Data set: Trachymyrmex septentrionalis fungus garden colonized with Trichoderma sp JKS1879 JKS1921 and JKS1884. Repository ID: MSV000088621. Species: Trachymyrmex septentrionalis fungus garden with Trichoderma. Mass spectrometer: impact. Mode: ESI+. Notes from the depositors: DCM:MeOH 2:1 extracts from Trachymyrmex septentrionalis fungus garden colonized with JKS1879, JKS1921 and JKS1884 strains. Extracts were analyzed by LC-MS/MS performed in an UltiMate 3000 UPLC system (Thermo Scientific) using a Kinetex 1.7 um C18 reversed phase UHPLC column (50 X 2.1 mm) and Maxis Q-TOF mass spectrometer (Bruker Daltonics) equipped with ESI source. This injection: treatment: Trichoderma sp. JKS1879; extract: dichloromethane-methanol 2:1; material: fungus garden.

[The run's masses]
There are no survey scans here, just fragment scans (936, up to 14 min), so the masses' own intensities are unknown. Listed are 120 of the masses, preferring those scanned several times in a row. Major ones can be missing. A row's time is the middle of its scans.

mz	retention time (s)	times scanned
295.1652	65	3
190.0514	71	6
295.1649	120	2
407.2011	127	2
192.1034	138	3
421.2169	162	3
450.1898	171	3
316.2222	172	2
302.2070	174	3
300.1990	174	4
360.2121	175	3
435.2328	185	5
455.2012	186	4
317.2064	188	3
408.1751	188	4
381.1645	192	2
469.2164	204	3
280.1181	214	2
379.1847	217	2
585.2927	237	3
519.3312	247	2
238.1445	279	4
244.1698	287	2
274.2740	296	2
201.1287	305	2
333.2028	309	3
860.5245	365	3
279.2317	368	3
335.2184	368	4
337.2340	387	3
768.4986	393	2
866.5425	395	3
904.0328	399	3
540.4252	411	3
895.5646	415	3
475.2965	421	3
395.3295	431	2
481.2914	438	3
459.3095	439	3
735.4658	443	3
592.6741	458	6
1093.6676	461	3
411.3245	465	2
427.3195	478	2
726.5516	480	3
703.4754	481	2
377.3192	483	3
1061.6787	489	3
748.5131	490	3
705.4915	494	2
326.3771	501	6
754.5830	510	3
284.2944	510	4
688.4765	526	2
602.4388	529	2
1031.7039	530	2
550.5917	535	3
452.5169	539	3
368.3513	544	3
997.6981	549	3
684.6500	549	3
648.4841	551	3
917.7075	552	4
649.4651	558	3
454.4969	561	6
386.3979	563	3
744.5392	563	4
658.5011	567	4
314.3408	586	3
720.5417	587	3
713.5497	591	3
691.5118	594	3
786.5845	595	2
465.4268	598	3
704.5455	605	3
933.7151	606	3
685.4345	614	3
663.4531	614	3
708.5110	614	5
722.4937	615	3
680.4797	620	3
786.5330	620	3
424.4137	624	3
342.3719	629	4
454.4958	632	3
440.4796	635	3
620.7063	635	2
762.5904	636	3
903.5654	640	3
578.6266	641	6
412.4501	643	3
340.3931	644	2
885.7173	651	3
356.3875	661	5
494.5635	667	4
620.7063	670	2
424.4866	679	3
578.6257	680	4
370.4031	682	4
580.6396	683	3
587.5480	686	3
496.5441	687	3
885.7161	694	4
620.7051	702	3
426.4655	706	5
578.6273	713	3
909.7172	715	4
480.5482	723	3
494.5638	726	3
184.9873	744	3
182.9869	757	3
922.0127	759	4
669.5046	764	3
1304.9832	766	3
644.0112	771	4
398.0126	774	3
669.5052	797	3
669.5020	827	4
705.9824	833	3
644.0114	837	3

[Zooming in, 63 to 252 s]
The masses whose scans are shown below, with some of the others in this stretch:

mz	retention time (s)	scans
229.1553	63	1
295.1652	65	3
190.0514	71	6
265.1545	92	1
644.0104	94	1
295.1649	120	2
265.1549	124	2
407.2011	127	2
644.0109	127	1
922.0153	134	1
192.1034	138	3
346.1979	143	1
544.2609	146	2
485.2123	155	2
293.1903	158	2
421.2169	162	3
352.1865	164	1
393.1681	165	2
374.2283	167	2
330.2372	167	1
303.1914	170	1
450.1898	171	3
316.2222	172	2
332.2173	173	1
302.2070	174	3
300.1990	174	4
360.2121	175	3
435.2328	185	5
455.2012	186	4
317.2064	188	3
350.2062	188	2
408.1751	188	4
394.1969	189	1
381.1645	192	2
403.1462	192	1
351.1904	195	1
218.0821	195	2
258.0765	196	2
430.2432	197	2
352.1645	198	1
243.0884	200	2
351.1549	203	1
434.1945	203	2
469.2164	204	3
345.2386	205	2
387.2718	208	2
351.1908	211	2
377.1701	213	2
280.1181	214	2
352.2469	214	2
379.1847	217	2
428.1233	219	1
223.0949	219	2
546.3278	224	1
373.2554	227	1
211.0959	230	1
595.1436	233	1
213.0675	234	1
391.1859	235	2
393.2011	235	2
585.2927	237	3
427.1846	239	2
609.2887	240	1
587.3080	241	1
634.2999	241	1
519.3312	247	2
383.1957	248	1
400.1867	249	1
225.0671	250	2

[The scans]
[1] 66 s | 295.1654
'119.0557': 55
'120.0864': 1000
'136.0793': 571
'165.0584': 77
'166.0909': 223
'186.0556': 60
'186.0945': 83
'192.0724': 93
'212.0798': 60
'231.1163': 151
The ion is C15H23N2O4+. This scan alone may not settle the call. Much of the strong signal is not assigned to this ion.

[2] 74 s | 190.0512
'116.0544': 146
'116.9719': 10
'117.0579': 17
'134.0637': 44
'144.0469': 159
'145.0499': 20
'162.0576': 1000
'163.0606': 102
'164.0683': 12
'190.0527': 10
Best ion formula, uncertain: C10H8NO3+. This scan alone may not settle the call.

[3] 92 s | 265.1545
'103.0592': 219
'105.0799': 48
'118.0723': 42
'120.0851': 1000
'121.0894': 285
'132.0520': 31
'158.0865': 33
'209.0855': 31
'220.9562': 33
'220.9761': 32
The ion is C14H21N2O3+. This scan alone may not settle the call. Much of the strong signal is not assigned to this ion.

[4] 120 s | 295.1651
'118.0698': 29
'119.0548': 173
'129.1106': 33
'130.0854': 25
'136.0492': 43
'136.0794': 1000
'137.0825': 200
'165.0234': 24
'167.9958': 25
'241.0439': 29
The ion is C15H23N2O4+. This scan alone may not settle the call. Much of the strong signal is not assigned to this ion.

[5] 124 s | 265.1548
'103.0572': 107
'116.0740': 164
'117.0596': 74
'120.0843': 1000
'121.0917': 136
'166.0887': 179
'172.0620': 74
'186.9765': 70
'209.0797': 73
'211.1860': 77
C14H21N2O3+; most likely C14H20N2O3 as [M+H]+. No structure assigned. Much of the strong signal is not assigned to this ion.

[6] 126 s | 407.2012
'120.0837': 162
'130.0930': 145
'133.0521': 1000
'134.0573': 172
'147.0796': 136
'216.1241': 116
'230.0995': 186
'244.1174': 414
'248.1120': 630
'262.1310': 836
Best ion formula, uncertain: C17H31N2O9+. This scan alone may not settle the call.
Peak assignments:
- 262.1310 = C11H20NO6+
- 244.1174 = C11H18NO5+
- 216.1241 = C10H18NO4+
- 133.0521 = C8H7NO+•

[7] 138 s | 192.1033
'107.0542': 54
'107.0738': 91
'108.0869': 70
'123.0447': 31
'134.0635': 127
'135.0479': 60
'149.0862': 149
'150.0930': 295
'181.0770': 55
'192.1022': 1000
The ion is C11H14NO2+.

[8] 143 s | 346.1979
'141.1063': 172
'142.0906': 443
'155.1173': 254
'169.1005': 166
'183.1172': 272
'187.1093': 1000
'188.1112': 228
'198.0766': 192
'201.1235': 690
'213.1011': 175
C15H28N3O6+; most likely C15H27N3O6 as [M+H]+. No structure assigned. This scan alone may not settle the call.
Peak assignments:
- 213.1011 = C10H15NO4+•
- 201.1235 = C9H17N2O3+
- 198.0766 = C9H12NO4+
- 187.1093 = C8H15N2O3+
- 183.1172 = C14H15+

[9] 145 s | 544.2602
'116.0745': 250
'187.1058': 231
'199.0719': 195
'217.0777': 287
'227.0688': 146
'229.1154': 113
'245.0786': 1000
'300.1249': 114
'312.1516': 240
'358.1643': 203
Best ion formula, uncertain: C23H38N5O10+.
Peak assignments:
- 312.1516 = C9H22N5O7+
- 245.0786 = C9H13N2O6+
- 229.1154 = C5H17N4O6+
- 227.0688 = C9H11N2O5+
- 199.0719 = C8H11N2O4+
Chance of each structure for C23H37N5O10 [M+H]+:
- CC(C)CC(NC(=O)C(CC(=O)O)NC(=O)C(N)CCC(=O)O)C(=O)NC(C)C(=O)N1CCCC1C(=O)O (in silico) (9%)
- CC(C)CC(NC(=O)C(CCC(=O)O)NC(=O)C(N)CC(=O)O)C(=O)NC(C)C(=O)N1CCCC1C(=O)O (in silico) (3%)
- other (88%)

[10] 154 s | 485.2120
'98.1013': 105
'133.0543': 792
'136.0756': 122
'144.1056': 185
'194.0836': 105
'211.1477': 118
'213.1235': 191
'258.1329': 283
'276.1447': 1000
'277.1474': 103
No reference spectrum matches. Formula: undetermined.

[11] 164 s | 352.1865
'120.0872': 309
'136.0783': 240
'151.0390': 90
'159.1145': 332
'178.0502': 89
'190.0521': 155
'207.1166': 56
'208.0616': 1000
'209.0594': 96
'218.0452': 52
C17H26N3O5+; most likely C17H25N3O5 as [M+H]+. No structure assigned.
Peak assignments:
- 209.0594 = C14H9O2+
- 208.0616 = C10H10NO4+
- 207.1166 = C16H15+
- 190.0521 = C10H8NO3+
- 178.0502 = C9H8NO3+
- 159.1145 = C7H15N2O2+
- 151.0390 = C8H7O3+

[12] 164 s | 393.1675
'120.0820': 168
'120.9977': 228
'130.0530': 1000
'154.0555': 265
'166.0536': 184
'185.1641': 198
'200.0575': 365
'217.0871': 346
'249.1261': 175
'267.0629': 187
C16H29N2O7S+; most likely C16H28N2O7S as [M+H]+. No structure assigned. This scan alone may not settle the call.
Peak assignments:
- 249.1261 = C13H17N2O3+
- 217.0871 = C13H13O3+
- 200.0575 = C8H10NO5+
- 166.0536 = C5H12NO3S+
- 154.0555 = C7H10N2S+•
- 130.0530 = C8H6N2+•
- 120.0820 = C8H10N+

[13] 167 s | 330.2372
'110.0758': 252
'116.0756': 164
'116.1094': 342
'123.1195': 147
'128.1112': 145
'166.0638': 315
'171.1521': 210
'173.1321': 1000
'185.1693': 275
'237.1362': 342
Best ion formula, uncertain: C16H32N3O4+. This scan alone may not settle the call. Much of the strong signal is not assigned to this ion.

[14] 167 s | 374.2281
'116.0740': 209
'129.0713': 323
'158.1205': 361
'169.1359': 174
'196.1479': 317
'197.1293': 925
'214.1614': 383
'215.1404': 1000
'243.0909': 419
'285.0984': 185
C17H32N3O6+; most likely C17H31N3O6 as [M+H]+. No structure assigned.
Peak assignments:
- 215.1404 = C10H19N2O3+
- 214.1614 = C15H20N+
- 197.1293 = C10H17N2O2+
- 129.0713 = C10H9+

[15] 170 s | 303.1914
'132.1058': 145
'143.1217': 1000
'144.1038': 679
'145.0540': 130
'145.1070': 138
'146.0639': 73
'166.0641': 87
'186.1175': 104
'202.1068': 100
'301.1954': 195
Best ion formula, uncertain: C14H27N2O5+. This scan alone may not settle the call. Much of the strong signal is not assigned to this ion.

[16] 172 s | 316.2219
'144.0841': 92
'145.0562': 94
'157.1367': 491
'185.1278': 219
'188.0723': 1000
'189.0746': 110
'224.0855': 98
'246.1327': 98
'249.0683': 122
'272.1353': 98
Best ion formula, uncertain: C15H30N3O4+. This scan alone may not settle the call. Much of the strong signal is not assigned to this ion.

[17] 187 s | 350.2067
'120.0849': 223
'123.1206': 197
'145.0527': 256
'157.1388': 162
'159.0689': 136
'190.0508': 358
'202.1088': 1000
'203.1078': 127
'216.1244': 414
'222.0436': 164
C18H28N3O4+; most likely C18H27N3O4 as [M+H]+. No structure assigned. This scan alone may not settle the call.
Peak assignments:
- 216.1244 = C10H18NO4+
- 203.1078 = C13H15O2+
- 202.1088 = C9H16NO4+
- 190.0508 = C10H8NO3+
- 159.0689 = C10H9NO+•
- 145.0527 = C9H7NO+•

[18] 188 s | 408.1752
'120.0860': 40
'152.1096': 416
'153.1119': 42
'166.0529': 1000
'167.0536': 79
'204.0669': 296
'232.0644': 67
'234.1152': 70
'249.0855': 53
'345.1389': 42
Best ion formula, uncertain: C19H26N3O7+.
Peak assignments:
- 234.1152 = C13H16NO3+
- 204.0669 = C11H10NO3+
- 166.0529 = C11H6N2+•

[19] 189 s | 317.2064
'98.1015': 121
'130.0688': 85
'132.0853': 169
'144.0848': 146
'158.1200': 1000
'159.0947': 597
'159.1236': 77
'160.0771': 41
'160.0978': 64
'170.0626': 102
The ion is C15H29N2O5+. This scan alone may not settle the call. Much of the strong signal is not assigned to this ion.

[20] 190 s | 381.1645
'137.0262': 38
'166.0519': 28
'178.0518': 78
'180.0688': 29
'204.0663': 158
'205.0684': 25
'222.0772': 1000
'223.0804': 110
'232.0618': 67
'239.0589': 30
C18H25N2O7+; most likely C18H24N2O7 as [M+H]+. No structure assigned. Class: Carboxylic acids and derivatives.
Peak assignments:
- 232.0618 = C12H10NO4+
- 222.0772 = C11H12NO4+
- 204.0663 = C11H10NO3+
- 178.0518 = C9H8NO3+

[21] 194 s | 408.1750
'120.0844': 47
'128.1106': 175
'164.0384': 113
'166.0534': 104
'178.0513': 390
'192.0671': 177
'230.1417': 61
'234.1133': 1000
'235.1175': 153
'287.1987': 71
C19H26N3O7+; most likely C19H25N3O7 as [M+H]+. No structure assigned. Class: Carboxylic acids and derivatives.
Peak assignments:
- 234.1133 = C13H16NO3+
- 230.1417 = C11H20NO4+
- 192.0671 = C10H10NO3+
- 178.0513 = C9H8NO3+
- 166.0534 = C11H6N2+•
Chance of each structure for C19H25N3O7 [M+H]+:
- CC(C)CC(C(=O)NC(CCC(N)=O)C(=O)O)N1Cc2c(O)cc(O)cc2C1=O (in silico) (12%)
- CCC(C)C(C(=O)NC(CCC(N)=O)C(=O)O)N1Cc2c(O)cc(O)cc2C1=O (in silico) (3%)
- other (85%)

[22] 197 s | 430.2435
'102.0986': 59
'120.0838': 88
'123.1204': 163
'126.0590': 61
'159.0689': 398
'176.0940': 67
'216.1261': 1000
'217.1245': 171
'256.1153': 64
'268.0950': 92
The ion is C21H36NO8+. This scan alone may not settle the call. Much of the strong signal is not assigned to this ion.

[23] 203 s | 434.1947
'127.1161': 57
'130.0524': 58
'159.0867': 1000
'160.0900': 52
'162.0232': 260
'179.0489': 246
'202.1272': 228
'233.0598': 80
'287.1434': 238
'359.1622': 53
C18H32N3O7S+; most likely C18H31N3O7S as [M+H]+. No structure assigned. Much of the strong signal is not assigned to this ion.

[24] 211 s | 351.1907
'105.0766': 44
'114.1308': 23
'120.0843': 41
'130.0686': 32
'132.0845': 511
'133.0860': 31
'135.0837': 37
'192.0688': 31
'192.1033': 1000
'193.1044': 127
Best ion formula, uncertain: C18H27N2O5+. This scan alone may not settle the call.
Peak assignments:
- 192.1033 = C11H14NO2+

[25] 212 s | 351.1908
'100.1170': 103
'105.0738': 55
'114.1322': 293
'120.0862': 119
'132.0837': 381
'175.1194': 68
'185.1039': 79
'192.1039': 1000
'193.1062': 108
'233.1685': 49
Best ion formula, uncertain: C18H27N2O5+. This scan alone may not settle the call.

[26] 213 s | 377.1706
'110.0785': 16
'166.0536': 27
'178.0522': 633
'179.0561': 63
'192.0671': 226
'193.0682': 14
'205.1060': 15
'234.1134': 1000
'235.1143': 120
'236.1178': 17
C19H25N2O6+; most likely C19H24N2O6 as [M+H]+. No structure assigned. Class: Carboxylic acids and derivatives.
Peak assignments:
- 234.1134 = C13H16NO3+
- 192.0671 = C10H10NO3+
- 178.0522 = C9H8NO3+
Chance of each structure for C19H24N2O6 [M+H]+:
- CC(C)CC(C(=O)N1CCCC1C(=O)O)N1Cc2c(O)cc(O)cc2C1=O (in silico) (18%)
- other (82%)

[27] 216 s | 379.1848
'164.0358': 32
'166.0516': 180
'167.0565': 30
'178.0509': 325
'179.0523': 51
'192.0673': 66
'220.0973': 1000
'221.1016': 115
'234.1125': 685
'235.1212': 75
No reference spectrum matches. Ranked ion formulas (unconfirmed): C19H27N2O6+ 0.19.

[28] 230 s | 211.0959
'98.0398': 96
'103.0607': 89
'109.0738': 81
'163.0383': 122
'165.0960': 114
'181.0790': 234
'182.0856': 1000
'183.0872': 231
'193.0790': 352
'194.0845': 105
Best ion formula, uncertain: C11H15O4+. This spectrum alone may not be enough to confirm it. Much of the strong signal is not assigned to this ion.

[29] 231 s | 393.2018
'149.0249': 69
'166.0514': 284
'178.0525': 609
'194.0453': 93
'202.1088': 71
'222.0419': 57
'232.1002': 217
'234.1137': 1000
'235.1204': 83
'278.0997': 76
Best ion formula, uncertain: C20H29N2O6+.
Peak assignments:
- 235.1204 = C10H19O6+
- 234.1137 = C13H16NO3+
- 222.0419 = C10H8NO5+
- 202.1088 = C9H16NO4+
- 194.0453 = C9H8NO4+
- 166.0514 = C8H8NO3+
- 149.0249 = C8H5O3+

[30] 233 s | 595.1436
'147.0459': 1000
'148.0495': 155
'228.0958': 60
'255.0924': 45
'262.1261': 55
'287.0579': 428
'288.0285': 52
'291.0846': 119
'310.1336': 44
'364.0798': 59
The ion is C30H27O13+. Class: Flavonoids.
Peak assignments:
- 287.0579 = C15H11O6+
- 147.0459 = C9H7O2+

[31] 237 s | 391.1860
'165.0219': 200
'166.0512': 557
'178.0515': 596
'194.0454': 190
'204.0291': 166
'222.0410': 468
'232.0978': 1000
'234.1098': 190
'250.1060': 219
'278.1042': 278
Best ion formula, uncertain: C20H27N2O6+.
Peak assignments:
- 278.1042 = C14H16NO5+
- 232.0978 = C13H14NO3+
- 222.0410 = C10H8NO5+
- 204.0291 = C10H6NO4+
- 194.0454 = C9H8NO4+
- 178.0515 = C9H8NO3+
- 166.0512 = C8H8NO3+

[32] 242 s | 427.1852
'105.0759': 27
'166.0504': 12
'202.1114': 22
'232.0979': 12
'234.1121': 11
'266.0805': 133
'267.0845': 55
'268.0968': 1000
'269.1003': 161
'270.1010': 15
Best ion formula, uncertain: C23H27N2O6+.
Peak assignments:
- 268.0968 = C16H14NO3+
- 266.0805 = C13H14O6+•

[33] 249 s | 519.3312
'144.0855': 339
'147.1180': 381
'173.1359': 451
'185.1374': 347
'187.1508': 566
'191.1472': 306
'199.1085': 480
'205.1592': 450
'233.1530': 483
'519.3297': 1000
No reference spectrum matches. Formula: undetermined. By mass alone: 147.1180 C11H15+.

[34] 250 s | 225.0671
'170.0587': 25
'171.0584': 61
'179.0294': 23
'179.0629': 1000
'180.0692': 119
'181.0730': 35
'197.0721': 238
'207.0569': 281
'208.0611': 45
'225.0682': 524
Best ion formula, uncertain: C13H9N2O2+. This scan alone may not settle the call.

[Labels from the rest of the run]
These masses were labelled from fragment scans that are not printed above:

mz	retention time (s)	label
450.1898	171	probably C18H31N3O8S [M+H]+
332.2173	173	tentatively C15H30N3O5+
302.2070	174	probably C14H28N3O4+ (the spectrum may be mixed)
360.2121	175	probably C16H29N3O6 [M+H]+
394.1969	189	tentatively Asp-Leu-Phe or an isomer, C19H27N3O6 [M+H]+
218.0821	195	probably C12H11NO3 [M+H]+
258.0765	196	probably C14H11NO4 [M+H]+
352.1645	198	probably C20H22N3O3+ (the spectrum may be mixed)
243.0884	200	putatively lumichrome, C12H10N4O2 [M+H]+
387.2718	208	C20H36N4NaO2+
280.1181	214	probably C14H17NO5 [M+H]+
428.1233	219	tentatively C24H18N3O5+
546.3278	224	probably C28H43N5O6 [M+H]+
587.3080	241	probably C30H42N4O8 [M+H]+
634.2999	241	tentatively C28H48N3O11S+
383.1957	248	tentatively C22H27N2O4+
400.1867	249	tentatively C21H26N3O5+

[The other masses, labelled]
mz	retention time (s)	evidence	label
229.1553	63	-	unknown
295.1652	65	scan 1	probably C15H23N2O4+ (the spectrum may be mixed)
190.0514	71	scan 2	tentatively C10H8NO3+
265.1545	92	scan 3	probably C14H21N2O3+ (the spectrum may be mixed)
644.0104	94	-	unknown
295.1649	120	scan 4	probably C15H23N2O4+ (the spectrum may be mixed)
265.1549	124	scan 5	probably C14H20N2O3 [M+H]+ (the spectrum may be mixed)
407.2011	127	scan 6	tentatively C17H31N2O9+
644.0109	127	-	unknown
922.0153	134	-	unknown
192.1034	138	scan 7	probably C11H14NO2+
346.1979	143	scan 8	probably C15H27N3O6 [M+H]+
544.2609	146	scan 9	tentatively C23H38N5O10+
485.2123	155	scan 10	unknown
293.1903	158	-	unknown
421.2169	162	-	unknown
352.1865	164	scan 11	probably C17H25N3O5 [M+H]+
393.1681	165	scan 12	probably C16H28N2O7S [M+H]+
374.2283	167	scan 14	probably C17H31N3O6 [M+H]+
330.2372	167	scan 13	tentatively C16H32N3O4+ (the spectrum may be mixed)
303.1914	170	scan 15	tentatively C14H27N2O5+ (the spectrum may be mixed)
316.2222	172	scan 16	tentatively C15H30N3O4+ (the spectrum may be mixed)
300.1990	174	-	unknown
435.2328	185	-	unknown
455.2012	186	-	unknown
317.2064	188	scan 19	probably C15H29N2O5+ (the spectrum may be mixed)
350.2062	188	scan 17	probably C18H27N3O4 [M+H]+
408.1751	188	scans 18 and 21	probably C19H25N3O7 [M+H]+
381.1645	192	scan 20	probably C18H24N2O7 [M+H]+
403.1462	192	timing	probably [M+Na]+ of the molecule that gives 381.1645 (C18H24N2O7)
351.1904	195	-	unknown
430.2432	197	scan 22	probably C21H36NO8+ (the spectrum may be mixed)
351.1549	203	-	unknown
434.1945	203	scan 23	probably C18H31N3O7S [M+H]+ (the spectrum may be mixed)
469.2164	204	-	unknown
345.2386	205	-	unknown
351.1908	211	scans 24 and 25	tentatively C18H27N2O5+
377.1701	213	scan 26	probably C19H24N2O6 [M+H]+
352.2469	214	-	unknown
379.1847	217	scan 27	unknown
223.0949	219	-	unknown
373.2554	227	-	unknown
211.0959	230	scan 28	tentatively C11H15O4+ (the spectrum may be mixed)
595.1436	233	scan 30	C30H27O13+
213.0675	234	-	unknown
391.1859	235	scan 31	tentatively C20H27N2O6+
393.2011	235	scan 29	tentatively C20H29N2O6+
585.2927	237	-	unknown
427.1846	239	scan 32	tentatively C23H27N2O6+
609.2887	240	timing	probably [M+Na]+ of the molecule that gives 587.3080 (C30H42N4O8)
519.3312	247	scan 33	unknown
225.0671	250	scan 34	tentatively C13H9N2O2+

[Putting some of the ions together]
- At 192 s, 2 masses probably come from one molecule, C18H24N2O7: 381.1645 [M+H]+ and 403.1462 [M+Na]+.
- At 241 s, 2 masses probably come from one molecule, C30H42N4O8: 587.3080 [M+H]+ and 609.2887 [M+Na]+.